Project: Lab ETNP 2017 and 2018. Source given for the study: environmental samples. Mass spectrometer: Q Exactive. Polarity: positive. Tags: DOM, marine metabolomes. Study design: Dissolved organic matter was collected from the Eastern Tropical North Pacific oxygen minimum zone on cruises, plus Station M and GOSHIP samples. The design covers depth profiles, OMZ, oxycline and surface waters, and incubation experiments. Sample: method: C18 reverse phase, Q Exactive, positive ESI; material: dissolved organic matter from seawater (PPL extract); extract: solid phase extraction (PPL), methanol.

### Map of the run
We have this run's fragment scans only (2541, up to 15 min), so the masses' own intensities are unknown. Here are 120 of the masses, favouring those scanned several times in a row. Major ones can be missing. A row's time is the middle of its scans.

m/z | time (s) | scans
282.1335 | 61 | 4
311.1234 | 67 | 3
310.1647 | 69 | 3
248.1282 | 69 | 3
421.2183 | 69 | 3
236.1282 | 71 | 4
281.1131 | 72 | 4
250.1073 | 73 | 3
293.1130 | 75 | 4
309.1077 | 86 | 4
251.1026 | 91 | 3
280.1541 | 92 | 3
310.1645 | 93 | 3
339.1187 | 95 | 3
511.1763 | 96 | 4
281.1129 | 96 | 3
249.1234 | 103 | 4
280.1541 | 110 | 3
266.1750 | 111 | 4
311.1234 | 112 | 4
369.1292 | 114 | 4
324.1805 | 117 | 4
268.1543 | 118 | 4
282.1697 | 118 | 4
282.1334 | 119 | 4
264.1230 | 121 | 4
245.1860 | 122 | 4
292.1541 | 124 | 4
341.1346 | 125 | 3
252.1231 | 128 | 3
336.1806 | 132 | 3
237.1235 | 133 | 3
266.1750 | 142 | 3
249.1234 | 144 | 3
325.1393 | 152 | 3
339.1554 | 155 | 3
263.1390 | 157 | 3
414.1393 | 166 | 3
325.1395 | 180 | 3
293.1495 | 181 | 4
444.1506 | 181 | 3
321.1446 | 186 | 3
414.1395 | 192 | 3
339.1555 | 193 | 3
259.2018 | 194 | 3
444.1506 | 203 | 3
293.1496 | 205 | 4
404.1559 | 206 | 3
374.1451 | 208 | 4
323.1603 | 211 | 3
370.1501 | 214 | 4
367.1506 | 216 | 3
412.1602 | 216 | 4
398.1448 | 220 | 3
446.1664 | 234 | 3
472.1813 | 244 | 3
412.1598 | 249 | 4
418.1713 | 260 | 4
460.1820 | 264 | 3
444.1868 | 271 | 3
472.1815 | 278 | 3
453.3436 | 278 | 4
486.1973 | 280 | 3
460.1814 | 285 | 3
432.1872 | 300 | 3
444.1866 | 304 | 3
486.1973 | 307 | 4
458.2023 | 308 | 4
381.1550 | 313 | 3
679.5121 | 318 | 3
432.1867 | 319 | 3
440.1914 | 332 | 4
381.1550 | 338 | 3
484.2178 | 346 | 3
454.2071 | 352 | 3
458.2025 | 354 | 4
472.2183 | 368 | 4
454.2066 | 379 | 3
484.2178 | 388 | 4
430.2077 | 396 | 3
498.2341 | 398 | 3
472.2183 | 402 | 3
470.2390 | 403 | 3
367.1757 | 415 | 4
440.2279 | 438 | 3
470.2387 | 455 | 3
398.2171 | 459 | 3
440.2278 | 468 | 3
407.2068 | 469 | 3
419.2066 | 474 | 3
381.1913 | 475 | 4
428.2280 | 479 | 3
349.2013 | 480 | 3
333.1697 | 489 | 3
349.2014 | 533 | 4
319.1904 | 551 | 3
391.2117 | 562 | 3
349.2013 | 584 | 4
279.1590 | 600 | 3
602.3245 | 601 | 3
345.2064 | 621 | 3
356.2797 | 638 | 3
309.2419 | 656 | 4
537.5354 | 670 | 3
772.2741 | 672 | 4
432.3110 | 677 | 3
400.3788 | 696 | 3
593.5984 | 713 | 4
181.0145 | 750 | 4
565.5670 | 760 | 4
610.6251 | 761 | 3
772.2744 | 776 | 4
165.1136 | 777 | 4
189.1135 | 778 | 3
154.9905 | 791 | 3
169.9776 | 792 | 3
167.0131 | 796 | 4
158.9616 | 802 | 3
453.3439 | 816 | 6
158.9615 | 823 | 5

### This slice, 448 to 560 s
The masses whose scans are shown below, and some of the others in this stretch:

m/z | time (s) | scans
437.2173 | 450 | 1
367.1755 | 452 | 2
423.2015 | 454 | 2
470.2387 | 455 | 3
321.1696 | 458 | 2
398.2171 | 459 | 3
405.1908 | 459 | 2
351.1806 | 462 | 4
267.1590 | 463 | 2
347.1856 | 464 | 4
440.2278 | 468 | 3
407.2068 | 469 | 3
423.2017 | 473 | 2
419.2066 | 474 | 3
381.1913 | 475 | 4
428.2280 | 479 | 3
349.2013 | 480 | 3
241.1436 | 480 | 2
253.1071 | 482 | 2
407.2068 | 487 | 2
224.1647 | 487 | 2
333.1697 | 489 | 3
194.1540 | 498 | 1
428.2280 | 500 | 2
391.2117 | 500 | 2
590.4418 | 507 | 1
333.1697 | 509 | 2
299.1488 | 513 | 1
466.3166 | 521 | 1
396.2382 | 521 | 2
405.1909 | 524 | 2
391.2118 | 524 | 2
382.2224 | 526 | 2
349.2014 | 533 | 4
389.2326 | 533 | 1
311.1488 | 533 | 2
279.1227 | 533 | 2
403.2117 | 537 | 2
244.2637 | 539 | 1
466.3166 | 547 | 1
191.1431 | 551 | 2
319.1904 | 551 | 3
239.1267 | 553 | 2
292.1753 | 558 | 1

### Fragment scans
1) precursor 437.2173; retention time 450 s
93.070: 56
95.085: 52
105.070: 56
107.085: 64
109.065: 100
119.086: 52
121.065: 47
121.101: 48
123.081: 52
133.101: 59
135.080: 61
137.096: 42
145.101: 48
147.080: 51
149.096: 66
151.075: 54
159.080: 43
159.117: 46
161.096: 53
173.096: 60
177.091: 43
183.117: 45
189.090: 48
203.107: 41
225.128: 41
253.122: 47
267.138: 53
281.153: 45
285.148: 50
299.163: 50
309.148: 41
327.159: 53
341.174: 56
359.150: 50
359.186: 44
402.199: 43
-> Best ion formula, uncertain: C23H33O8+.
Annotated peaks: 359.186 C21H27O5+ loss of C2H6O3; 359.150 C20H23O6+; 341.174 C21H25O4+; 327.159 C20H23O4+; 309.148 C20H21O3+; 299.163 C19H23O3+; 285.148 C18H21O3+; 225.128 C16H17O+; 203.107 C13H15O2+; 189.090 C12H13O2+; 183.117 C14H15+; 177.091 C11H13O2+; 173.096 C12H13O+; 161.096 C11H13O+; 159.117 C12H15+; 159.080 C11H11O+; 151.075 C9H11O2+; 149.096 C10H13O+; 147.080 C10H11O+; 145.101 C11H13+; 137.096 C9H13O+; 135.080 C9H11O+; 133.101 C10H13+; 123.081 C8H11O+; 121.101 C9H13+; 121.065 C8H9O+; 119.086 C9H11+; 109.065 C7H9O+; 107.085 C8H11+; 105.070 C8H9+; 95.085 C7H11+; 93.070 C7H9+

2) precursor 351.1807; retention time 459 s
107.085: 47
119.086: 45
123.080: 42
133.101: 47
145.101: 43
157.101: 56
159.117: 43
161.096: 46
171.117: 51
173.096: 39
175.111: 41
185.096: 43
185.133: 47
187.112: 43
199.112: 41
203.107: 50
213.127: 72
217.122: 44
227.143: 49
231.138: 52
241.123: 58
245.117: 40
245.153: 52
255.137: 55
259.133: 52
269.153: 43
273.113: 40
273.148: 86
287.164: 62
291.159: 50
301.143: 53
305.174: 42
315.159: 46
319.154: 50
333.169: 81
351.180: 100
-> Ion formula C19H27O6+; adduct and structure open.
Annotated peaks: 351.180 C19H27O6+ precursor; 333.169 C19H25O5+ loss of H2O; 319.154 C18H23O5+ loss of CH4O; 315.159 C19H23O4+ loss of 2 H2O; 305.174 C18H25O4+ loss of CH2O2; 301.143 C18H21O4+; 291.159 C17H23O4+ loss of C2H4O2; 287.164 C18H23O3+ loss of CH2O2 + H2O; 273.148 C17H21O3+ loss of C2H6O3; 273.113 C16H17O4+; 269.153 C18H21O2+; 259.133 C16H19O3+ loss of C3H8O3; 255.137 C17H19O2+; 245.153 C16H21O2+; 245.117 C15H17O3+; 241.123 C16H17O2+; 231.138 C15H19O2+; 227.143 C16H19O+; 217.122 C14H17O2+; 213.127 C15H17O+; 203.107 C13H15O2+; 199.112 C14H15O+; 187.112 C13H15O+; 185.133 C14H17+; 185.096 C13H13O+; 175.111 C12H15O+; 173.096 C12H13O+; 171.117 C13H15+; 161.096 C11H13O+; 159.117 C12H15+; 157.101 C12H13+; 145.101 C11H13+; 133.101 C10H13+; 123.080 C8H11O+; 119.086 C9H11+; 107.085 C8H11+

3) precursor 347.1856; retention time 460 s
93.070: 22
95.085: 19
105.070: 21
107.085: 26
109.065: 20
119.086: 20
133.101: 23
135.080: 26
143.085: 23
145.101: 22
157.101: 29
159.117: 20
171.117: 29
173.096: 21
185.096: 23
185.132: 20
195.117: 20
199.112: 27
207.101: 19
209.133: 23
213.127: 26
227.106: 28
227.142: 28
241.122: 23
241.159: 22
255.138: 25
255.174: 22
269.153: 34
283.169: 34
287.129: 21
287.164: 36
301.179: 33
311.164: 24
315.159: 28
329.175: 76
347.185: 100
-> Ion formula C20H27O5+; adduct and structure open.
Annotated peaks: 347.185 C20H27O5+ precursor; 329.175 C20H25O4+ loss of H2O; 315.159 C19H23O4+ loss of CH4O; 311.164 C20H23O3+ loss of 2 H2O; 301.179 C19H25O3+ loss of CH2O2; 287.164 C18H23O3+ loss of C2H4O2; 283.169 C19H23O2+ loss of CH2O2 + H2O; 269.153 C18H21O2+ loss of C2H6O3; 255.174 C18H23O+ loss of C2H4O4; 255.138 C17H19O2+ loss of C3H8O3; 241.159 C17H21O+; 241.122 C16H17O2+; 227.142 C16H19O+; 227.106 C15H15O2+; 213.127 C15H17O+; 209.133 C16H17+; 207.101 C12H15O3+; 199.112 C14H15O+; 195.117 C15H15+; 185.132 C14H17+; 185.096 C13H13O+; 173.096 C12H13O+; 171.117 C13H15+; 159.117 C12H15+; 157.101 C12H13+; 145.101 C11H13+; 143.085 C11H11+; 135.080 C9H11O+; 133.101 C10H13+; 119.086 C9H11+; 109.065 C7H9O+; 107.085 C8H11+; 105.070 C8H9+; 95.085 C7H11+; 93.070 C7H9+

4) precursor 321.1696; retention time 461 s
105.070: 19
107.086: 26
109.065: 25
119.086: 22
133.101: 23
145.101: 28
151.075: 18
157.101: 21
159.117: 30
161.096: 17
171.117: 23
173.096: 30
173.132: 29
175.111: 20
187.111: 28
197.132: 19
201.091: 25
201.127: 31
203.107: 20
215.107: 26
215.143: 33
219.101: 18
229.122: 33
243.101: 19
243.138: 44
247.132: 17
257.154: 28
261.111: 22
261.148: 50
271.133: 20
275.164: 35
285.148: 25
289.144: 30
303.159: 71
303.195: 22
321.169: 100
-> Ion formula C18H25O5+; adduct and structure open.
Annotated peaks: 321.169 C18H25O5+ precursor; 303.159 C18H23O4+ loss of H2O; 289.144 C17H21O4+ loss of CH4O; 285.148 C18H21O3+ loss of 2 H2O; 275.164 C17H23O3+ loss of CH2O2; 271.133 C17H19O3+; 261.148 C16H21O3+ loss of C2H4O2; 257.154 C17H21O2+ loss of CH2O2 + H2O; 247.132 C15H19O3+ loss of C3H6O2; 243.138 C16H19O2+ loss of C2H6O3; 243.101 C15H15O3+; 229.122 C15H17O2+ loss of C3H8O3; 219.101 C13H15O3+; 215.143 C15H19O+; 215.107 C14H15O2+; 203.107 C13H15O2+; 201.127 C14H17O+; 201.091 C13H13O2+; 197.132 C15H17+; 187.111 C13H15O+; 175.111 C12H15O+; 173.132 C13H17+; 173.096 C12H13O+; 171.117 C13H15+; 161.096 C11H13O+; 159.117 C12H15+; 157.101 C12H13+; 151.075 C9H11O2+; 145.101 C11H13+; 133.101 C10H13+; 119.086 C9H11+; 109.065 C7H9O+; 107.086 C8H11+; 105.070 C8H9+

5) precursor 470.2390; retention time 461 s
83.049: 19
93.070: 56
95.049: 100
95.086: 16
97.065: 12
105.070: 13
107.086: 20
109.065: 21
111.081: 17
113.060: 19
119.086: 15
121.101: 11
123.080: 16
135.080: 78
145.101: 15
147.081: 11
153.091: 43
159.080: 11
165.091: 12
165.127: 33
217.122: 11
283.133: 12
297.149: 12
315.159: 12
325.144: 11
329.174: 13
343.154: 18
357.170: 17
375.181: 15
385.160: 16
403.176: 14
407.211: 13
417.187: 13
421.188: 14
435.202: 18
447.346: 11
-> Ion C23H36NO9+, likely [M+NH4]+ of C23H32O9; structure open.
Annotated peaks: 435.202 C23H31O8+ loss of H2O + NH3; 403.176 C22H27O7+; 375.181 C21H27O6+; 357.170 C21H25O5+; 343.154 C20H23O5+; 329.174 C20H25O4+; 325.144 C20H21O4+; 217.122 C14H17O2+; 165.127 C11H17O+; 165.091 C10H13O2+; 159.080 C11H11O+; 153.091 C9H13O2+; 147.081 C10H11O+; 145.101 C11H13+; 135.080 C9H11O+; 123.080 C8H11O+; 121.101 C9H13+; 119.086 C9H11+; 113.060 C6H9O2+; 111.081 C7H11O+; 109.065 C7H9O+; 107.086 C8H11+; 105.070 C8H9+; 97.065 C6H9O+; 95.086 C7H11+; 95.049 C6H7O+; 93.070 C7H9+; 83.049 C5H7O+

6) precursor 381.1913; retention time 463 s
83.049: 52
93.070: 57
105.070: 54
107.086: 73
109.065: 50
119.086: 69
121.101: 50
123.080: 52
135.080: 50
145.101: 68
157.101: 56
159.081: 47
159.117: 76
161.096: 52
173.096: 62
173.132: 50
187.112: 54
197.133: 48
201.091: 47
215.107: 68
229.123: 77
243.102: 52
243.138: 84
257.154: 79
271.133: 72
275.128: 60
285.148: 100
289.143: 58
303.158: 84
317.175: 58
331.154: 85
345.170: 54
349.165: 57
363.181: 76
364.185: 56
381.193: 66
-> Ion formula C20H29O7+; adduct and structure open.
Annotated peaks: 381.193 C20H29O7+ precursor; 363.181 C20H27O6+ loss of H2O; 349.165 C19H25O6+ loss of CH4O; 345.170 C20H25O5+ loss of 2 H2O; 331.154 C19H23O5+; 317.175 C19H25O4+ loss of CH2O2 + H2O; 303.158 C18H23O4+ loss of C2H6O3; 289.143 C17H21O4+ loss of C3H8O3; 285.148 C18H21O3+; 275.128 C16H19O4+; 271.133 C17H19O3+; 257.154 C17H21O2+; 243.138 C16H19O2+; 229.123 C15H17O2+; 215.107 C14H15O2+; 201.091 C13H13O2+; 197.133 C15H17+; 187.112 C13H15O+; 173.132 C13H17+; 173.096 C12H13O+; 161.096 C11H13O+; 159.117 C12H15+; 159.081 C11H11O+; 157.101 C12H13+; 145.101 C11H13+; 135.080 C9H11O+; 123.080 C8H11O+; 121.101 C9H13+; 119.086 C9H11+; 109.065 C7H9O+; 107.086 C8H11+; 105.070 C8H9+; 93.070 C7H9+; 83.049 C5H7O+

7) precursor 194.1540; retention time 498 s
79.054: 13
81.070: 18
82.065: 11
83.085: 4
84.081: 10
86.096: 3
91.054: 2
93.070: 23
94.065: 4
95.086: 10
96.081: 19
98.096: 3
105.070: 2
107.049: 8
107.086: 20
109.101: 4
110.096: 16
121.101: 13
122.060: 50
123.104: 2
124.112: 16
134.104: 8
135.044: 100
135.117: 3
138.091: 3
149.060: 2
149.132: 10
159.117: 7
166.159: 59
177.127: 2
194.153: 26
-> Best ion formula, uncertain: C12H20NO+.
Annotated peaks: 194.153 C12H20NO+ precursor; 166.159 C11H20N+ loss of CO; 159.117 C12H15+ loss of H2O + NH3; 149.132 C11H17+ loss of CH3NO; 124.112 C8H14N+ loss of C4H6O; 122.060 C7H8NO+ loss of C5H12; 121.101 C9H13+ loss of C3H7NO; 110.096 C7H12N+ loss of C5H8O; 107.086 C8H11+ loss of C4H9NO; 107.049 C7H7O+ loss of C5H13N; 96.081 C6H10N+ loss of C6H10O; 95.086 C7H11+ loss of C5H9NO; 93.070 C7H9+; 84.081 C5H10N+; 83.085 C6H11+; 82.065 C5H8N+; 81.070 C6H9+; 79.054 C6H7+

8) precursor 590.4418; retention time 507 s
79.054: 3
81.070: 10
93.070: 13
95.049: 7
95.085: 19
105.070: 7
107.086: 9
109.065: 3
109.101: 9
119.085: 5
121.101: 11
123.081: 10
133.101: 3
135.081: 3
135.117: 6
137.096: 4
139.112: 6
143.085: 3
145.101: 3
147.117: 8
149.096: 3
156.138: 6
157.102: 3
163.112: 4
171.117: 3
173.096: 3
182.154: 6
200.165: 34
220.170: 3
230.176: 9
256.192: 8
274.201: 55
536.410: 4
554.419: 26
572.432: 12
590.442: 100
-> Ion formula C35H60NO6+; adduct and structure open.
Annotated peaks: 590.442 C35H60NO6+ precursor; 572.432 C35H58NO5+ loss of H2O; 554.419 C35H56NO4+ loss of 2 H2O; 536.410 C35H54NO3+ loss of 3 H2O; 274.201 C14H28NO4+; 256.192 C14H26NO3+; 230.176 C12H24NO3+; 220.170 C14H22NO+; 200.165 C11H22NO2+; 182.154 C11H20NO+; 173.096 C12H13O+; 171.117 C13H15+; 163.112 C11H15O+; 157.102 C12H13+; 156.138 C9H18NO+; 149.096 C10H13O+; 147.117 C11H15+; 145.101 C11H13+; 143.085 C11H11+; 139.112 C9H15O+; 137.096 C9H13O+; 135.117 C10H15+; 135.081 C9H11O+; 133.101 C10H13+; 123.081 C8H11O+; 121.101 C9H13+; 119.085 C9H11+; 109.101 C8H13+; 109.065 C7H9O+; 107.086 C8H11+; 105.070 C8H9+; 95.085 C7H11+; 95.049 C6H7O+; 93.070 C7H9+; 81.070 C6H9+; 79.054 C6H7+

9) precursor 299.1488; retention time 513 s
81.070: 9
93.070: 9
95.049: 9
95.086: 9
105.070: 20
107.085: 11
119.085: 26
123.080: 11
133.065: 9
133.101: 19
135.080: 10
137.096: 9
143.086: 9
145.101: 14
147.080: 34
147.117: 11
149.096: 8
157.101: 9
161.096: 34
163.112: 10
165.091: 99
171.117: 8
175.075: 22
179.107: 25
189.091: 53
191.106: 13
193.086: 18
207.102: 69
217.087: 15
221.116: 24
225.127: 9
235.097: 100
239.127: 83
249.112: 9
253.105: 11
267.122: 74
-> Ion C15H23O6+, likely [M+H]+ of C15H22O6; structure open.
Annotated peaks: 267.122 C14H19O5+ loss of CH4O; 249.112 C14H17O4+; 239.127 C13H19O4+ loss of C2H4O2; 235.097 C13H15O4+; 221.116 C13H17O3+ loss of C2H6O3; 217.087 C13H13O3+; 207.102 C12H15O3+ loss of C3H8O3; 193.086 C11H13O3+; 191.106 C12H15O2+; 189.091 C12H13O2+; 179.107 C11H15O2+; 171.117 C13H15+; 165.091 C10H13O2+; 163.112 C11H15O+; 161.096 C11H13O+; 157.101 C12H13+; 149.096 C10H13O+; 147.117 C11H15+; 147.080 C10H11O+; 145.101 C11H13+; 143.086 C11H11+; 137.096 C9H13O+; 135.080 C9H11O+; 133.101 C10H13+; 133.065 C9H9O+; 123.080 C8H11O+; 119.085 C9H11+; 107.085 C8H11+; 105.070 C8H9+; 95.086 C7H11+; 95.049 C6H7O+; 93.070 C7H9+; 81.070 C6H9+

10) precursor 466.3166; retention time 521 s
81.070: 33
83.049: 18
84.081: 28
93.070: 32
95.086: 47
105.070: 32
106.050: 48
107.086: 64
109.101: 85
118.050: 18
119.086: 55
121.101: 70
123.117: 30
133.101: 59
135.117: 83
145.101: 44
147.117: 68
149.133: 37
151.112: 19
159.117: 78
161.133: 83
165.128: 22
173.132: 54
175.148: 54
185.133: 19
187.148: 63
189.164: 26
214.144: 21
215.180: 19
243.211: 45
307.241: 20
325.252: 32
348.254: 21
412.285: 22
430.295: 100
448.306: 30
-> Ion formula C26H44NO6+; adduct and structure open.
Annotated peaks: 448.306 C26H42NO5+ loss of H2O; 430.295 C26H40NO4+ loss of 2 H2O; 412.285 C26H38NO3+ loss of 3 H2O; 348.254 C21H34NO3+; 325.252 C23H33O+; 307.241 C23H31+; 243.211 C18H27+; 215.180 C16H23+; 214.144 C11H20NO3+; 189.164 C14H21+; 187.148 C14H19+; 185.133 C14H17+; 175.148 C13H19+; 173.132 C13H17+; 165.128 C11H17O+; 161.133 C12H17+; 159.117 C12H15+; 151.112 C10H15O+; 149.133 C11H17+; 147.117 C11H15+; 145.101 C11H13+; 135.117 C10H15+; 133.101 C10H13+; 123.117 C9H15+; 121.101 C9H13+; 119.086 C9H11+; 118.050 C4H8NO3+; 109.101 C8H13+; 107.086 C8H11+; 106.050 C3H8NO3+; 105.070 C8H9+; 95.086 C7H11+; 93.070 C7H9+; 84.081 C5H10N+; 83.049 C5H7O+; 81.070 C6H9+

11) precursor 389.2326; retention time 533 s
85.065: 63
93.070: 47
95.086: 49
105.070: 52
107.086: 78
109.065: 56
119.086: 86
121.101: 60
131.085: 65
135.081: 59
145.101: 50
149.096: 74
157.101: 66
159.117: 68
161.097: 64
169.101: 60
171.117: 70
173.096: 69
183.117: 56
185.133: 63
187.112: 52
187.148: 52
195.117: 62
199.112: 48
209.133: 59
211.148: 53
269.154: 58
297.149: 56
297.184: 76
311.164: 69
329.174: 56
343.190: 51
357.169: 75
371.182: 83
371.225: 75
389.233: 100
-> Best ion formula, uncertain: C23H33O5+.
Annotated peaks: 389.233 C23H33O5+ precursor; 343.190 C21H27O4+ loss of C2H6O; 329.174 C20H25O4+ loss of C3H8O; 311.164 C20H23O3+; 297.184 C20H25O2+ loss of C3H8O3; 269.154 C18H21O2+; 211.148 C16H19+; 209.133 C16H17+; 199.112 C14H15O+; 195.117 C15H15+; 187.148 C14H19+; 187.112 C13H15O+; 185.133 C14H17+; 183.117 C14H15+; 173.096 C12H13O+; 171.117 C13H15+; 169.101 C13H13+; 161.097 C11H13O+; 159.117 C12H15+; 157.101 C12H13+; 149.096 C10H13O+; 145.101 C11H13+; 135.081 C9H11O+; 131.085 C10H11+; 121.101 C9H13+; 119.086 C9H11+; 109.065 C7H9O+; 107.086 C8H11+; 105.070 C8H9+; 95.086 C7H11+; 93.070 C7H9+; 85.065 C5H9O+

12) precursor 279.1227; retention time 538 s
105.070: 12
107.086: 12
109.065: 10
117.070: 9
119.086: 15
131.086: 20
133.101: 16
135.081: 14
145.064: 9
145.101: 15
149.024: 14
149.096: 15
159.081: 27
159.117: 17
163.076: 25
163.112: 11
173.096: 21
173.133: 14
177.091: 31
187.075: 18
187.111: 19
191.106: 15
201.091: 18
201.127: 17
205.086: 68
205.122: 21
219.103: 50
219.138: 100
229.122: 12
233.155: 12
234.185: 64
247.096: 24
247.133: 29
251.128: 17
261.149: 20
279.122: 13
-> Ion formula C15H19O5+; adduct and structure open.
Annotated peaks: 279.122 C15H19O5+ precursor; 251.128 C14H19O4+ loss of CO; 247.096 C14H15O4+ loss of CH4O; 219.103 C13H15O3+ loss of C2H4O2; 205.122 C13H17O2+ loss of C2H2O3; 205.086 C12H13O3+ loss of C3H6O2; 201.127 C14H17O+ loss of CH2O4; 201.091 C13H13O2+ loss of C2H6O3; 191.106 C12H15O2+ loss of C3H4O3; 187.111 C13H15O+ loss of C2H4O4; 187.075 C12H11O2+ loss of C3H8O3; 177.091 C11H13O2+; 173.133 C13H17+; 173.096 C12H13O+; 163.112 C11H15O+; 163.076 C10H11O2+; 159.117 C12H15+; 159.081 C11H11O+; 149.096 C10H13O+; 149.024 C8H5O3+; 145.101 C11H13+; 145.064 C10H9O+; 135.081 C9H11O+; 133.101 C10H13+; 131.086 C10H11+; 119.086 C9H11+; 117.070 C9H9+; 109.065 C7H9O+; 107.086 C8H11+; 105.070 C8H9+

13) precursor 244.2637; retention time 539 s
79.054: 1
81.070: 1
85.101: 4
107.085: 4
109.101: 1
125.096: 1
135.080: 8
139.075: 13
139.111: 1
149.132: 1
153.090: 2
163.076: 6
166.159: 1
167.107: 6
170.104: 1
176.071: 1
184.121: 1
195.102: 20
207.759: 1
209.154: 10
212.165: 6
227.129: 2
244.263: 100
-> Best ion formula, uncertain: C15H34NO+. This scan alone may not settle the call.

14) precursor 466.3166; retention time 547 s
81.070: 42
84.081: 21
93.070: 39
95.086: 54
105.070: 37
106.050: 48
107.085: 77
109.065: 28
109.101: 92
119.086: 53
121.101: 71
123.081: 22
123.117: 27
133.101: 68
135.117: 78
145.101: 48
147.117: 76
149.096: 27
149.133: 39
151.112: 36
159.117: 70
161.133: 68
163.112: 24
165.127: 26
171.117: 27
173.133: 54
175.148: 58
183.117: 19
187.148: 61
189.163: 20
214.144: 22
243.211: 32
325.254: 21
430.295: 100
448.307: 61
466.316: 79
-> Ion formula C26H44NO6+; adduct and structure open.
Annotated peaks: 466.316 C26H44NO6+ precursor; 448.307 C26H42NO5+ loss of H2O; 430.295 C26H40NO4+ loss of 2 H2O; 325.254 C23H33O+; 243.211 C18H27+; 214.144 C11H20NO3+; 189.163 C14H21+; 187.148 C14H19+; 183.117 C14H15+; 175.148 C13H19+; 173.133 C13H17+; 171.117 C13H15+; 165.127 C11H17O+; 163.112 C11H15O+; 161.133 C12H17+; 159.117 C12H15+; 151.112 C10H15O+; 149.133 C11H17+; 149.096 C10H13O+; 147.117 C11H15+; 145.101 C11H13+; 135.117 C10H15+; 133.101 C10H13+; 123.117 C9H15+; 123.081 C8H11O+; 121.101 C9H13+; 119.086 C9H11+; 109.101 C8H13+; 109.065 C7H9O+; 107.085 C8H11+; 106.050 C3H8NO3+; 105.070 C8H9+; 95.086 C7H11+; 93.070 C7H9+; 84.081 C5H10N+; 81.070 C6H9+

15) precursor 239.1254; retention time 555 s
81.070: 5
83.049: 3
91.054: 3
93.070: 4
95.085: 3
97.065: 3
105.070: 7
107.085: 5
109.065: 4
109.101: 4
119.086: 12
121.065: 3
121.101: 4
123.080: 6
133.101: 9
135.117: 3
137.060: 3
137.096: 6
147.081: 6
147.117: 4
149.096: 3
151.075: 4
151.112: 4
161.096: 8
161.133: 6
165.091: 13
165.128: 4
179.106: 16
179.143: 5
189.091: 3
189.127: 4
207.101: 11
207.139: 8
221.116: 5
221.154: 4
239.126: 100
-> Ion C11H20NaO4+, likely [M+Na]+ of C11H20O4; structure open.
Annotated peaks: 239.126 C11H20NaO4+ precursor; 179.106 C11H15O2+; 165.128 C11H17O+; 165.091 C10H13O2+; 161.096 C11H13O+; 151.112 C10H15O+; 151.075 C9H11O2+; 149.096 C10H13O+; 147.117 C11H15+; 147.081 C10H11O+; 137.096 C9H13O+; 137.060 C8H9O2+; 135.117 C10H15+; 133.101 C10H13+; 123.080 C8H11O+; 121.101 C9H13+; 121.065 C8H9O+; 119.086 C9H11+; 109.101 C8H13+; 109.065 C7H9O+; 107.085 C8H11+; 105.070 C8H9+; 97.065 C6H9O+; 95.085 C7H11+; 93.070 C7H9+; 91.054 C7H7+; 83.049 C5H7O+; 81.070 C6H9+

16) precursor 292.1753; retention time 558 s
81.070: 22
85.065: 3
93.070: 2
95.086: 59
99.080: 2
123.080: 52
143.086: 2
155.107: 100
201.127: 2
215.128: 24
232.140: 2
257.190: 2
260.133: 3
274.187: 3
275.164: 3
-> Ion formula C13H26NO6+; adduct and structure open.
Annotated peaks: 215.128 C11H19O4+ loss of C2H7NO2; 155.107 C9H15O2+; 123.080 C8H11O+; 95.086 C7H11+; 81.070 C6H9+

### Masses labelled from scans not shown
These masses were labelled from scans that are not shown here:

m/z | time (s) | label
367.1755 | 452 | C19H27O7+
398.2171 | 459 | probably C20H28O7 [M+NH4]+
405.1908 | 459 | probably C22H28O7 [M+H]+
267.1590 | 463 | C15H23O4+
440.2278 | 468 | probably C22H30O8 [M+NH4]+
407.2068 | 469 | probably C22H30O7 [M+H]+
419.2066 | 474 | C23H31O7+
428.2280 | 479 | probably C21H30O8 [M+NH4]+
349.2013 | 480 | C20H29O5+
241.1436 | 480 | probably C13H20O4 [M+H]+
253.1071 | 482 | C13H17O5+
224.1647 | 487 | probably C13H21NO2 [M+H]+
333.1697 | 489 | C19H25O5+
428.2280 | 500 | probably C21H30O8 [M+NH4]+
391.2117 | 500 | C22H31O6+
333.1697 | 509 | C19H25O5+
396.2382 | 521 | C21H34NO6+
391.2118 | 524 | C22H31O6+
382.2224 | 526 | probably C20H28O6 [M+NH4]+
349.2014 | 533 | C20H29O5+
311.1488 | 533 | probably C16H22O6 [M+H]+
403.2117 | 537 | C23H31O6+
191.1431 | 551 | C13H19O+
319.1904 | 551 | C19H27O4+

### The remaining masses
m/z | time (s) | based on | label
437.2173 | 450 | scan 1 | tentatively C23H33O8+
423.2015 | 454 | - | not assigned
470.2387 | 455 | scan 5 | probably C23H32O9 [M+NH4]+
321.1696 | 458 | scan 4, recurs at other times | C18H25O5+ (perhaps background, or a peak's tail)
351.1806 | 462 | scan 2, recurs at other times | C19H27O6+ (perhaps background, or a peak's tail)
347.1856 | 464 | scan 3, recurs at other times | C20H27O5+ (perhaps background, or a peak's tail)
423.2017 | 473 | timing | probably [M+H]+ of the molecule that gives 440.2278 (C22H30O8)
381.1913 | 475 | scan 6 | C20H29O7+
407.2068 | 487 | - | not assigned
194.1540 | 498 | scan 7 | tentatively C12H20NO+
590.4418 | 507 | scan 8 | C35H60NO6+
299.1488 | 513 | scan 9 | probably C15H22O6 [M+H]+
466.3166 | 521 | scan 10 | C26H44NO6+
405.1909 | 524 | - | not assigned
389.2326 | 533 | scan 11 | tentatively C23H33O5+
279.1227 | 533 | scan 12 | C15H19O5+
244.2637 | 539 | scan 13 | tentatively C15H34NO+
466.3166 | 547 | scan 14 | C26H44NO6+
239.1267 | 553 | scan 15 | probably C11H20O4 [M+Na]+
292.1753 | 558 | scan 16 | C13H26NO6+

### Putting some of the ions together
- At 468 s, 2 masses probably come from one molecule, C22H30O8: 440.2278 [M+NH4]+ and 423.2017 [M+H]+.